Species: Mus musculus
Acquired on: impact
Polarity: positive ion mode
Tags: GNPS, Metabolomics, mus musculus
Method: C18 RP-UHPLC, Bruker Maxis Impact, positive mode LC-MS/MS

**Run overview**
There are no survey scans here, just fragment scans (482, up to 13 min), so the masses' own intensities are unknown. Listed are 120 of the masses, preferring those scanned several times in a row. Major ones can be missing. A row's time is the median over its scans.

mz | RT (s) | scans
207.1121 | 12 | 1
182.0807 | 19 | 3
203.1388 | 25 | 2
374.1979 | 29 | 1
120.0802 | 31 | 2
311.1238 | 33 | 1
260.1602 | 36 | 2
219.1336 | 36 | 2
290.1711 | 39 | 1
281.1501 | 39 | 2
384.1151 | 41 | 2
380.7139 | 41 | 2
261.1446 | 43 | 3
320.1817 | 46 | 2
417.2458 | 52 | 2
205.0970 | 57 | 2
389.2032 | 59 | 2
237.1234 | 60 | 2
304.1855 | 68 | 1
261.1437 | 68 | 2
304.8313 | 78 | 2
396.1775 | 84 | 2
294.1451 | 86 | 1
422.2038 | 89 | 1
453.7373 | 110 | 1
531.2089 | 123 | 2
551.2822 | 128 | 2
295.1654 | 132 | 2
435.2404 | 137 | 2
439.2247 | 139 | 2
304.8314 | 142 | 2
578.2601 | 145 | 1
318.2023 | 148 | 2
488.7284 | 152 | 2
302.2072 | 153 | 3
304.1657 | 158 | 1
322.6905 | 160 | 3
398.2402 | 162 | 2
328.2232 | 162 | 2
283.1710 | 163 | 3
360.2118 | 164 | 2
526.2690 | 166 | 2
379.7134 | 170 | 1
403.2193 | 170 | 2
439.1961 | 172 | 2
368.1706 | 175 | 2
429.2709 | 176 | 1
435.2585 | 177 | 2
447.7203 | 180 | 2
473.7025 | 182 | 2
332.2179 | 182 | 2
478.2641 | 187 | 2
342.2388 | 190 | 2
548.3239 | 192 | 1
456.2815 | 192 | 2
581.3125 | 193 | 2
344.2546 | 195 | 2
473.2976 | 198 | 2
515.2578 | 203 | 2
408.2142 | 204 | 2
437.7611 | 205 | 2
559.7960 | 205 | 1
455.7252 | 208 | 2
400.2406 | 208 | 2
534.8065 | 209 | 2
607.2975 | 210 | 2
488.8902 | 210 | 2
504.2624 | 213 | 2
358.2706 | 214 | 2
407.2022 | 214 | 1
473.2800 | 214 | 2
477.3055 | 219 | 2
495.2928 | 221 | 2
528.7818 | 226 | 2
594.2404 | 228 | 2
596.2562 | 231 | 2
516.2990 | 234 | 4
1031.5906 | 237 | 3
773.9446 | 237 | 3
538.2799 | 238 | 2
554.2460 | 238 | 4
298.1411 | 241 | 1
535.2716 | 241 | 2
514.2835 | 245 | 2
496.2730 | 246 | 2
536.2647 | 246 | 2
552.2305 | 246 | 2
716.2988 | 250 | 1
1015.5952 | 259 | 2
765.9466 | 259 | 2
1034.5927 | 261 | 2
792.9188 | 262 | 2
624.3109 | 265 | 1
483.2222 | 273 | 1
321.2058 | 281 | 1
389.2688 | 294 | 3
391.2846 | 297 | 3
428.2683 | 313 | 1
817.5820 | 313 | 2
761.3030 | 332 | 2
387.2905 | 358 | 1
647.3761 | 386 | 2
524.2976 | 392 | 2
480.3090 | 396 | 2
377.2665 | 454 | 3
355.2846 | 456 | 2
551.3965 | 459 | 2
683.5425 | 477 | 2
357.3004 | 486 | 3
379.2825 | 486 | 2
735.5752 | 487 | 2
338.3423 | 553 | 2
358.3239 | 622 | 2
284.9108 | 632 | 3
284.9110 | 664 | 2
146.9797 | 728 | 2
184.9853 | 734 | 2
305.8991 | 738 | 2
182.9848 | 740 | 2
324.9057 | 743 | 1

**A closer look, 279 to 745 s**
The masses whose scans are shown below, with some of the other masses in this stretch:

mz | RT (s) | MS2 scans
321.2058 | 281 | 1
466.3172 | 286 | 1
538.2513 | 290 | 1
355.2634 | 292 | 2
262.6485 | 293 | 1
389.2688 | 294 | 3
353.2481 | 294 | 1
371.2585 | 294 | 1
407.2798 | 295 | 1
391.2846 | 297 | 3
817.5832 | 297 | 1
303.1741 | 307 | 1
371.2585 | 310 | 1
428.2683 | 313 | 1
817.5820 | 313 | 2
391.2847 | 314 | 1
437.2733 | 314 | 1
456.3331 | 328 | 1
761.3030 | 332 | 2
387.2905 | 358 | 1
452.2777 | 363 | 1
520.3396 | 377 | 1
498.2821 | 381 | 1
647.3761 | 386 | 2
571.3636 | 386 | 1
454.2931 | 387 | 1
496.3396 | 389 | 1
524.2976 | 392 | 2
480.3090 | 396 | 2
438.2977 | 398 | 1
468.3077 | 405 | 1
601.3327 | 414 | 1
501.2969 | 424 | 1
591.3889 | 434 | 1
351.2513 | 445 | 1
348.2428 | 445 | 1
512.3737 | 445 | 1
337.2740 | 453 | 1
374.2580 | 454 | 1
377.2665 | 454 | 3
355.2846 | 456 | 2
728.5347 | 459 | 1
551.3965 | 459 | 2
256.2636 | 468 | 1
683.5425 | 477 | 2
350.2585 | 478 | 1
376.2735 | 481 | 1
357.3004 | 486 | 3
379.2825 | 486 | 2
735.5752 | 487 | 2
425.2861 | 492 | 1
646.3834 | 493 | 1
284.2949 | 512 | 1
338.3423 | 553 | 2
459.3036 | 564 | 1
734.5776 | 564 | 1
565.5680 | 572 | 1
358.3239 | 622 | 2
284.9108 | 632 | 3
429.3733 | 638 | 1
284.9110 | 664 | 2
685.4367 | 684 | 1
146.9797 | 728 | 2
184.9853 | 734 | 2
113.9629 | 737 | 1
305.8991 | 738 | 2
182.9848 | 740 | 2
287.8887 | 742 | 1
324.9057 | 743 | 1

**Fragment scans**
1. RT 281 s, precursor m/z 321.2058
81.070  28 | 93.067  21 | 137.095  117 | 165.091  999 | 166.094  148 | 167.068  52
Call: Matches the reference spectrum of 5'-Carboxy-alpha-chromanol. Formula C19H28O4, ion [M+H]+, structure Cc1c(C)c2c(c(C)c1O)CCC(C)(CCCC(C)C(=O)O)O2.
Fragment ions: m/z 81.070 C6H9+; m/z 137.095 C9H13O+; m/z 165.091 C10H13O2+

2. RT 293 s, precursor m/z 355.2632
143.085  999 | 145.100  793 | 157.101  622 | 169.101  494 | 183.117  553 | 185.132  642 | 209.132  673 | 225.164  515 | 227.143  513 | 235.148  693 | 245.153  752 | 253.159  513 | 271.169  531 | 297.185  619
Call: Composition C24H35O2+; not identified further. Possibly formed in the source. (p = 0.92).
Fragment ions: m/z 143.085 C11H11+; m/z 145.100 C11H13+; m/z 157.101 C12H13+; m/z 169.101 C13H13+; m/z 183.117 C14H15+; m/z 185.132 C14H17+; m/z 209.132 C16H17+; m/z 225.164 C17H21+; m/z 227.143 C16H19O+; m/z 245.153 C16H21O2+; m/z 253.159 C18H21O+; m/z 271.169 C18H23O2+ loss of C6H12; m/z 297.185 C20H25O2+ loss of C4H10

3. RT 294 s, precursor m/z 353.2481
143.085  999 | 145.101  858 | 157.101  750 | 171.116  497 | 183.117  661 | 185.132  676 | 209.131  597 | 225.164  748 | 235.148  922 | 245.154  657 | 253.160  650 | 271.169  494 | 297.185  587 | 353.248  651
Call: Composition C24H33O2+; not identified further. Possibly formed in the source. (p = 1.00).
Fragment ions: m/z 143.085 C11H11+; m/z 145.101 C11H13+; m/z 157.101 C12H13+; m/z 171.116 C13H15+; m/z 185.132 C14H17+; m/z 209.131 C16H17+; m/z 235.148 C18H19+; m/z 245.154 C16H21O2+; m/z 271.169 C18H23O2+ loss of C6H10; m/z 297.185 C20H25O2+ loss of C4H8; m/z 353.248 C24H33O2+ (precursor)

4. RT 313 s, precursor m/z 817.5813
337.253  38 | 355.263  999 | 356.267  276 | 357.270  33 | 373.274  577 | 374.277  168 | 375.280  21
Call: Composition C48H81O10+; not identified further. (p = 1.00).
Fragment ions: m/z 355.263 C24H35O2+; m/z 373.274 C24H37O3+

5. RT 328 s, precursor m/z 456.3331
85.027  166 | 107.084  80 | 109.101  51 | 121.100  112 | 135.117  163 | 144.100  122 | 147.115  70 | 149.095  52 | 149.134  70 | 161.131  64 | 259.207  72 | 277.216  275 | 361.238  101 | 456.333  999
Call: Lipid: CAR 18:2;O2 (C25H45NO6, [M+H]+). Only the carbons, unsaturation and extra oxygens of the chain are known.
Fragment ions: m/z 85.027 C4H5O2+; m/z 109.101 C8H13+; m/z 121.100 C9H13+; m/z 135.117 C10H15+; m/z 149.095 C10H13O+; m/z 161.131 C12H17+; m/z 277.216 C18H29O2+; m/z 456.333 C25H46NO6+ (precursor)

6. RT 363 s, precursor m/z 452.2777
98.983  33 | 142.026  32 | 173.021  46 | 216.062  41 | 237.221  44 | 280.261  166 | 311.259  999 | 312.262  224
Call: lysophosphatidylethanolamine; LPE 16:1; C21H42NO7P; [M+H]+.
Fragment ions: m/z 173.021 C3H10O6P+; m/z 216.062 C5H15NO6P+; m/z 237.221 C16H29O+; m/z 280.261 C18H34NO+

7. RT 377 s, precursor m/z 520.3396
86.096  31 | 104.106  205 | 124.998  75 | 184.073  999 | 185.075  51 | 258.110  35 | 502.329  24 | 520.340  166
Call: LPC 18:2, C26H50NO7P, [M+H]+; lysophosphatidylcholine by its class-specific fragments.
Fragment ions: m/z 104.106 C5H14NO+; m/z 124.998 C2H6O4P+; m/z 184.073 C5H15NO4P+; m/z 520.340 C26H51NO7P+ (precursor)

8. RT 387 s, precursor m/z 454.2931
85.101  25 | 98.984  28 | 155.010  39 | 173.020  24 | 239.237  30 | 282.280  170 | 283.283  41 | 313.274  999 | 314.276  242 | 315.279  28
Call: Lipid: LPE 16:0 (C21H44NO7P, [M+H]+).

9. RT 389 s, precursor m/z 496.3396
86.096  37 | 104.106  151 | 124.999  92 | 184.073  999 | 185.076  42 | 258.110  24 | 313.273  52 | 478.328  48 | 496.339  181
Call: Fragments are those of a lysophosphatidylcholine. Mass fits LPC 16:0, C24H50NO7P, as [M+H]+.
Fragment ions: m/z 104.106 C5H14NO+; m/z 124.999 C2H6O4P+; m/z 184.073 C5H15NO4P+; m/z 313.273 C19H37O3+; m/z 478.328 C24H49NO6P+ loss of H2O; m/z 496.339 C24H51NO7P+ (precursor)

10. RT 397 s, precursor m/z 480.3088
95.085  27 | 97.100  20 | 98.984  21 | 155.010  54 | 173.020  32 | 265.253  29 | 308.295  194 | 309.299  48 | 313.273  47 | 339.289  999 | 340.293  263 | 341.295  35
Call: Fragments are those of a lysophosphatidylethanolamine. Mass fits LPE 18:1, C23H46NO7P, as [M+H]+.
Fragment ions: m/z 155.010 C3H8O5P+; m/z 313.273 C19H37O3+; m/z 339.289 C21H39O3+

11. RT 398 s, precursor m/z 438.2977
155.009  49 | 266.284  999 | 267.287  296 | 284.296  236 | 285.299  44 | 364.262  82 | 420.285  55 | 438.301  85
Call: Likely formula C21H44NO6P ([M+H]+, ion C21H45NO6P+). (p = 0.98).
Fragment ions: m/z 155.009 C3H8O5P+; m/z 266.284 C18H36N+; m/z 420.285 C21H43NO5P+ loss of H2O; m/z 438.301 C21H45NO6P+ (precursor)

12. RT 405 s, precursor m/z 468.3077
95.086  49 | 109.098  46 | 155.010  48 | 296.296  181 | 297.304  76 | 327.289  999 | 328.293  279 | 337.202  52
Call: Lipid: LPE 17:0 (C22H46NO7P, [M+H]+).
Fragment ions: m/z 155.010 C3H8O5P+; m/z 327.289 C20H39O3+

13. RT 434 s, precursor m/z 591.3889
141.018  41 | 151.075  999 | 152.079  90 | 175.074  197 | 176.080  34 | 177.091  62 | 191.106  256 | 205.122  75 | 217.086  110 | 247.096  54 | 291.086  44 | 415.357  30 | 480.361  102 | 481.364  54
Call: Composition C34H55O8+; not identified further. (p = 0.95).
Fragment ions: m/z 141.018 C6H5O4+; m/z 151.075 C9H11O2+; m/z 175.074 C11H11O2+; m/z 177.091 C11H13O2+; m/z 191.106 C12H15O2+; m/z 205.122 C13H17O2+; m/z 217.086 C13H13O3+; m/z 247.096 C14H15O4+; m/z 291.086 C15H15O6+; m/z 481.364 C32H49O3+

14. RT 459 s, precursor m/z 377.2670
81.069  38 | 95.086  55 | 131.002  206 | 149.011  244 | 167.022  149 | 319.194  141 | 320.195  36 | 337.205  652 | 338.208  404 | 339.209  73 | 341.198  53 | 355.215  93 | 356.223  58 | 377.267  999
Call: Ion formula probably C21H38NaO4+. Another ion of the same compound would help confirm this. Some main peaks are unassigned, so the spectrum may be mixed.

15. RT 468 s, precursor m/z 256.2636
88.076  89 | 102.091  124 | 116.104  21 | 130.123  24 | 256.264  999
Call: Likely Palmitamide, CCCCCCCCCCCCCCCC(N)=O or a close isomer (C16H33NO, [M+H]+). (p = 0.77). Class: Fatty Acyls.
Fragment ions: m/z 88.076 C4H10NO+; m/z 102.091 C5H12NO+; m/z 130.123 C7H16NO+; m/z 256.264 C16H34NO+ (precursor)

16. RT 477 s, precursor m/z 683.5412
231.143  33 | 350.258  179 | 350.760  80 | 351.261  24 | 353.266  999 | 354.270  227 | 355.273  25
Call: Composition C38H76NaO8+; not identified further. (p = 0.99)

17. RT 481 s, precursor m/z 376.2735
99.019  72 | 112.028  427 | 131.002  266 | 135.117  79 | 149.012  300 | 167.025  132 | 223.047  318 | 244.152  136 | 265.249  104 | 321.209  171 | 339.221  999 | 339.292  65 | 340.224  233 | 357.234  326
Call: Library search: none. No formula scored well. Small ions: 135.117 C10H15+, 99.019 C3H3N2O2+.

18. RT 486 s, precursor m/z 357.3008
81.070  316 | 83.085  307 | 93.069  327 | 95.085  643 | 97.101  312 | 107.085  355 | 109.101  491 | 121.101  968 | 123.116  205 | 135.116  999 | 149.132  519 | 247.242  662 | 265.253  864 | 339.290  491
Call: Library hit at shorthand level: MG 18:1 | C21H40O4 | [M+H]+.
Fragment ions: m/z 81.070 C6H9+; m/z 83.085 C6H11+; m/z 93.069 C7H9+; m/z 95.085 C7H11+; m/z 97.101 C7H13+; m/z 107.085 C8H11+; m/z 109.101 C8H13+; m/z 121.101 C9H13+; m/z 123.116 C9H15+; m/z 135.116 C10H15+; m/z 149.132 C11H17+; m/z 247.242 C18H31+; m/z 265.253 C18H33O+ loss of C3H8O3

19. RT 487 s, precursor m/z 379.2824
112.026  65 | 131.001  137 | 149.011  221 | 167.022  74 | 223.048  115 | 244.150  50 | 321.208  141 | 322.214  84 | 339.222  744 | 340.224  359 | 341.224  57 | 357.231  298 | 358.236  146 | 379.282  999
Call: Appears at about the same time as scan 18, and the two masses fit one molecule, C21H40O4, as [M+H]+ there and [M+Na]+ here. That would make the ion C21H40NaO4+.

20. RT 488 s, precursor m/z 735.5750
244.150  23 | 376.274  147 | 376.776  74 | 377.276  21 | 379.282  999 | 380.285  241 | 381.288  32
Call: Elutes with scan 18, and together they fit one molecule, C21H40O4, as [M+H]+ there and [2M+Na]+ here. That would make the ion C42H80NaO8+.

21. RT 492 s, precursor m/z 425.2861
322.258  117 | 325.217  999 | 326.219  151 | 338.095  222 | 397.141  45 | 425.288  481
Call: Ion formula probably C22H42NaO6+. Another ion of the same compound would help confirm this.

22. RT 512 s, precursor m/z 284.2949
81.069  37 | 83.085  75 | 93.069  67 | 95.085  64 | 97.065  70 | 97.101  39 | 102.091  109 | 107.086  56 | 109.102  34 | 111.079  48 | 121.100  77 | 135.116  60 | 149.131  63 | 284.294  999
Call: Likely formula C18H37NO ([M+H]+, ion C18H38NO+). (p = 0.97).
Fragment ions: m/z 81.069 C6H9+; m/z 83.085 C6H11+; m/z 93.069 C7H9+; m/z 95.085 C7H11+; m/z 97.065 C6H9O+; m/z 97.101 C7H13+; m/z 102.091 C5H12NO+; m/z 107.086 C8H11+; m/z 109.102 C8H13+; m/z 111.079 C7H11O+; m/z 121.100 C9H13+; m/z 135.116 C10H15+; m/z 149.131 C11H17+; m/z 284.294 C18H38NO+ (precursor)

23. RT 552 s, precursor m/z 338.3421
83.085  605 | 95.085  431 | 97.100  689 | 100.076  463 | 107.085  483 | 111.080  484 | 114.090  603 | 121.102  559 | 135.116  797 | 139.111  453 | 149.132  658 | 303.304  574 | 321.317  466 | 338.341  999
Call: Likely formula C22H43NO ([M+H]+, ion C22H44NO+). (p = 0.97).
Fragment ions: m/z 83.085 C6H11+; m/z 95.085 C7H11+; m/z 97.100 C7H13+; m/z 100.076 C5H10NO+; m/z 107.085 C8H11+; m/z 111.080 C7H11O+; m/z 114.090 C6H12NO+; m/z 121.102 C9H13+; m/z 135.116 C10H15+; m/z 139.111 C9H15O+; m/z 149.132 C11H17+; m/z 303.304 C22H39+ loss of H2O + NH3; m/z 338.341 C22H44NO+ (precursor)

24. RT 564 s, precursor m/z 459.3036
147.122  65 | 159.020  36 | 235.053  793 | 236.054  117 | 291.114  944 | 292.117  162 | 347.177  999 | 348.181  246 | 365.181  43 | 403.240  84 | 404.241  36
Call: Likely formula C28H43O3P ([M+H]+, ion C28H44O3P+). (p = 0.91). Class: Benzene and substituted derivatives.
Possible structures for C28H43O3P [M+H]+ (probability): bis(2,4-ditert-butylphenyl) hydrogen phosphite, CC(C)(C)c1ccc(OP(O)Oc2ccc(C(C)(C)C)cc2C(C)(C)C)c(C(C)(C)C)c1: 49%; bis(3,5-ditert-butylphenyl) hydrogen phosphite, CC(C)(C)c1cc(OP(O)Oc2cc(C(C)(C)C)cc(C(C)(C)C)c2)cc(C(C)(C)C)c1: 3%; bis(3,4-ditert-butylphenyl) hydrogen phosphite, CC(C)(C)c1ccc(OP(O)Oc2ccc(C(C)(C)C)c(C(C)(C)C)c2)cc1C(C)(C)C: 3%; other: 45%
Fragment ions: m/z 291.114 C16H20O3P+; m/z 347.177 C20H28O3P+; m/z 403.240 C24H36O3P+ loss of C4H8

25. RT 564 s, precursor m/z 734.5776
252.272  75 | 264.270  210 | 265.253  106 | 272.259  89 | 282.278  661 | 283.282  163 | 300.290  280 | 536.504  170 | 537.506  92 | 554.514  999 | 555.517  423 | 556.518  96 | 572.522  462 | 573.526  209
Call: Likely formula C40H79NO10 ([M+H]+, ion C40H80NO10+). (p = 0.98).
Fragment ions: m/z 272.259 C16H34NO2+; m/z 282.278 C18H36NO+; m/z 300.290 C18H38NO2+; m/z 536.504 C34H66NO3+; m/z 554.514 C34H68NO4+; m/z 572.522 C34H70NO5+

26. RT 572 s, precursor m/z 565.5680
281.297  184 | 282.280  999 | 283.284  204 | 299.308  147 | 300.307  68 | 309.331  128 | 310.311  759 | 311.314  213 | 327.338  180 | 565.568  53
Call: Ion formula probably C36H73N2O2+. The call may need more than this one scan.

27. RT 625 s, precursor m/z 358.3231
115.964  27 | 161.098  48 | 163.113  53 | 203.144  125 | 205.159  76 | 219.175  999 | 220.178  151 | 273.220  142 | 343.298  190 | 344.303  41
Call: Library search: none. Candidate ion formulas, none certain: C22H45ClN+, score 0.08.

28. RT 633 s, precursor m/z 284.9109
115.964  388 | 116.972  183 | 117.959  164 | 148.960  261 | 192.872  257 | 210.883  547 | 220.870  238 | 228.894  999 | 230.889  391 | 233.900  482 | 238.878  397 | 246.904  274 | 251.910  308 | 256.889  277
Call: Likely inorganic or metal-containing ion. (p = 0.80)

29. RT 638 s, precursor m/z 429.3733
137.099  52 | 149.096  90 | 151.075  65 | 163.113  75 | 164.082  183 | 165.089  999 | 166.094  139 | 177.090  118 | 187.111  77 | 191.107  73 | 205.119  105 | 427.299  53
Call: Likely formula C29H48O2 ([M+H]+, ion C29H49O2+). This scan alone may not settle the call. (p = 0.73).
Possible structures for C29H48O2 [M+H]+ (probability): CC(=CCCC(C)CCCC1(C)CCc2c(C)c(O)c(C)c(C)c2O1)CCCC(C)C: 32%; Cc1c(C)c2c(c(C)c1O)CCC(C)(CCCC(C)CCCC(C)CCC1CC1C)O2: 3%; other: 65%
Fragment ions: m/z 149.096 C10H13O+; m/z 151.075 C9H11O2+; m/z 164.082 C10H12O2+•; m/z 165.089 C10H13O2+; m/z 177.090 C11H13O2+; m/z 187.111 C13H15O+; m/z 191.107 C12H15O2+

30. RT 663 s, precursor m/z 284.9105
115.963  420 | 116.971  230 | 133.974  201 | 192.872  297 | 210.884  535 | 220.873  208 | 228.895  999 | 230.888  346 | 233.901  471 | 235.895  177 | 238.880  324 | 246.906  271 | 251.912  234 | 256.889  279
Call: Likely inorganic or metal-containing ion. (p = 0.80)

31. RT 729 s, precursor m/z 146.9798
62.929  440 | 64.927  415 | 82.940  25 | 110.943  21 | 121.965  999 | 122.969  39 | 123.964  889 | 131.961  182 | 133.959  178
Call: Likely inorganic or metal-containing ion. (p = 0.80)

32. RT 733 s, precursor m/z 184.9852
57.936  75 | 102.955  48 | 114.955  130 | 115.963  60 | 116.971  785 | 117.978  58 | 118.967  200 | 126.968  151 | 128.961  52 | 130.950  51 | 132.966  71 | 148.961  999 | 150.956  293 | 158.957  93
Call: Likely inorganic or metal-containing ion. (p = 0.80)

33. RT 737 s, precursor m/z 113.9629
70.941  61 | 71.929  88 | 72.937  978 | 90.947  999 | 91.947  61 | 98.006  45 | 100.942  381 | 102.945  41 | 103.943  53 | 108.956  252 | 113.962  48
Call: Likely inorganic or metal-containing ion. (p = 0.80)

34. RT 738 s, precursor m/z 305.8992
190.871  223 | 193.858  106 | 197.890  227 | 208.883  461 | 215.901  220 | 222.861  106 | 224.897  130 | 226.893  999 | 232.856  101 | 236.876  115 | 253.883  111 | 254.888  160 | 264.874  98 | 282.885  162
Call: Likely inorganic or metal-containing ion. (p = 0.80)

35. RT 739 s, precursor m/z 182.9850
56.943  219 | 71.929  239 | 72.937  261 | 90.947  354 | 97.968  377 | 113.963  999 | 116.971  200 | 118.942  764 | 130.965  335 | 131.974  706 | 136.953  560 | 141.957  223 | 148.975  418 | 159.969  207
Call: Likely inorganic or metal-containing ion. (p = 0.80)

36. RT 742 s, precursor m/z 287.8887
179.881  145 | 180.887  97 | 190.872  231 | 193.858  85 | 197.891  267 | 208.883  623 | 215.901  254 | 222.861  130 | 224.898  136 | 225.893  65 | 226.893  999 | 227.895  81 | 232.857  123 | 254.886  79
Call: Likely inorganic or metal-containing ion. (p = 0.80)

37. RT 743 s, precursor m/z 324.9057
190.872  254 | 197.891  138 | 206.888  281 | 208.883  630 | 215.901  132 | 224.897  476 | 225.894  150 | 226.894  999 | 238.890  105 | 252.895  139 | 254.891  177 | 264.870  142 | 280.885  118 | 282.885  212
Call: Likely inorganic or metal-containing ion. (p = 0.80)

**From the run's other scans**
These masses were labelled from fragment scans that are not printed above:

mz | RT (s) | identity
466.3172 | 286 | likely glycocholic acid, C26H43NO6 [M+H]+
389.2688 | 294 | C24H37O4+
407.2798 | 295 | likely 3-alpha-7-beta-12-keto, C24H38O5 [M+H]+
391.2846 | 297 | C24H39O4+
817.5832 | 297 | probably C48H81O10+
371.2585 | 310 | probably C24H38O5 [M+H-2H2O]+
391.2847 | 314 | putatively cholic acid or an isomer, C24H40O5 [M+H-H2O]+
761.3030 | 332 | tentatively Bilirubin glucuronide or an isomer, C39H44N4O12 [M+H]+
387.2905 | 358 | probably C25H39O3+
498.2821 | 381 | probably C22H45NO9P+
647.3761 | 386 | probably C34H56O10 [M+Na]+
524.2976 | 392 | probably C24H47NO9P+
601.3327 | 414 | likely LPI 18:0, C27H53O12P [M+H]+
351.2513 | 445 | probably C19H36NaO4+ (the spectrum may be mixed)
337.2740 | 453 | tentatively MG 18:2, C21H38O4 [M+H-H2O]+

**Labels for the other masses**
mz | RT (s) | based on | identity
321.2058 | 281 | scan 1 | putatively 5'-Carboxy-alpha-chromanol, C19H28O4 [M+H]+
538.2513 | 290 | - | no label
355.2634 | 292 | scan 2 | C24H35O2+
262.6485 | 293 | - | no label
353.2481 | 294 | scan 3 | C24H33O2+
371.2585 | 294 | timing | probably [M+H-2H2O]+ of the molecule that gives 407.2798 (likely 3-alpha-7-beta-12-keto)
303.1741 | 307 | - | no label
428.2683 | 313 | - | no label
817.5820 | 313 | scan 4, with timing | probably [2M+H]+ of the molecule that gives 391.2847 (putatively cholic acid or an isomer)
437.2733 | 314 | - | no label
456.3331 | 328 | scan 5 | CAR 18:2;O2, C25H45NO6 [M+H]+
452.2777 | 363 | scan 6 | LPE 16:1, C21H42NO7P [M+H]+
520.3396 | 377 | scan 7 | LPC 18:2, C26H50NO7P [M+H]+
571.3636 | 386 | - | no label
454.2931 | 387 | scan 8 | LPE 16:0, C21H44NO7P [M+H]+
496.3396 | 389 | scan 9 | LPC 16:0, C24H50NO7P [M+H]+
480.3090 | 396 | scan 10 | LPE 18:1, C23H46NO7P [M+H]+
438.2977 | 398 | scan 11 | probably C21H44NO6P [M+H]+
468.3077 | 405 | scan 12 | LPE 17:0, C22H46NO7P [M+H]+
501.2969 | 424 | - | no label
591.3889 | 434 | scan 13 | C34H55O8+
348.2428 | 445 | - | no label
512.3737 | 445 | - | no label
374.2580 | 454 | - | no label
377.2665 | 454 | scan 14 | tentatively C21H38NaO4+ (the spectrum may be mixed)
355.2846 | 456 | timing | probably [M+H]+ of the molecule that gives 337.2740 (tentatively MG 18:2)
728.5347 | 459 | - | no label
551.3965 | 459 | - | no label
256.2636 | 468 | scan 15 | likely Palmitamide or an isomer, C16H33NO [M+H]+, usually a lab contaminant
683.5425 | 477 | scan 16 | C38H76NaO8+
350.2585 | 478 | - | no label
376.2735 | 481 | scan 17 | no label
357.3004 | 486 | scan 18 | putatively MG 18:1, C21H40O4 [M+H]+
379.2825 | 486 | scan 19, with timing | probably [M+Na]+ of the molecule that gives 357.3004 (putatively MG 18:1)
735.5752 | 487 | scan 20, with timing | probably [2M+Na]+ of the molecule that gives 357.3004 (putatively MG 18:1)
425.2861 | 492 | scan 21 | tentatively C22H42NaO6+
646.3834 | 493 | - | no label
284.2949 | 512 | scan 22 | probably C18H37NO [M+H]+
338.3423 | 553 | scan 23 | probably C22H43NO [M+H]+
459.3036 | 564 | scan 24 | probably C28H43O3P [M+H]+
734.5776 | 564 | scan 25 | probably C40H79NO10 [M+H]+
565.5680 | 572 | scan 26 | tentatively C36H73N2O2+
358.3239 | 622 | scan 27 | no label
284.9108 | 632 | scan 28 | probably an inorganic or metal-containing ion
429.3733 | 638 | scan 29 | probably C29H48O2 [M+H]+
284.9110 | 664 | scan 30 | probably an inorganic or metal-containing ion
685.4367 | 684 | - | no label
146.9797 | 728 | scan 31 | probably an inorganic or metal-containing ion
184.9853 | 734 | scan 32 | probably an inorganic or metal-containing ion
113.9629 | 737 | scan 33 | probably an inorganic or metal-containing ion
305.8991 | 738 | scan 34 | probably an inorganic or metal-containing ion
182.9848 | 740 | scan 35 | probably an inorganic or metal-containing ion
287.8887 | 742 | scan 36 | probably an inorganic or metal-containing ion
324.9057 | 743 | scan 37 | probably an inorganic or metal-containing ion

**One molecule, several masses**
- At 295 s, 2 masses probably come from one molecule, likely 3-alpha-7-beta-12-keto (C24H38O5): 407.2798 [M+H]+ and 371.2585 [M+H-2H2O]+.
- At 314 s, 2 masses probably come from one molecule, putatively cholic acid or an isomer (C24H40O5): 391.2847 [M+H-H2O]+ and 817.5820 [2M+H]+.
- At 453 s, 2 masses probably come from one molecule, tentatively MG 18:2 (C21H38O4): 337.2740 [M+H-H2O]+ and 355.2846 [M+H]+.
- At 486 s, 3 masses probably come from one molecule, putatively MG 18:1 (C21H40O4): 357.3004 [M+H]+, 379.2825 [M+Na]+ and 735.5752 [2M+Na]+.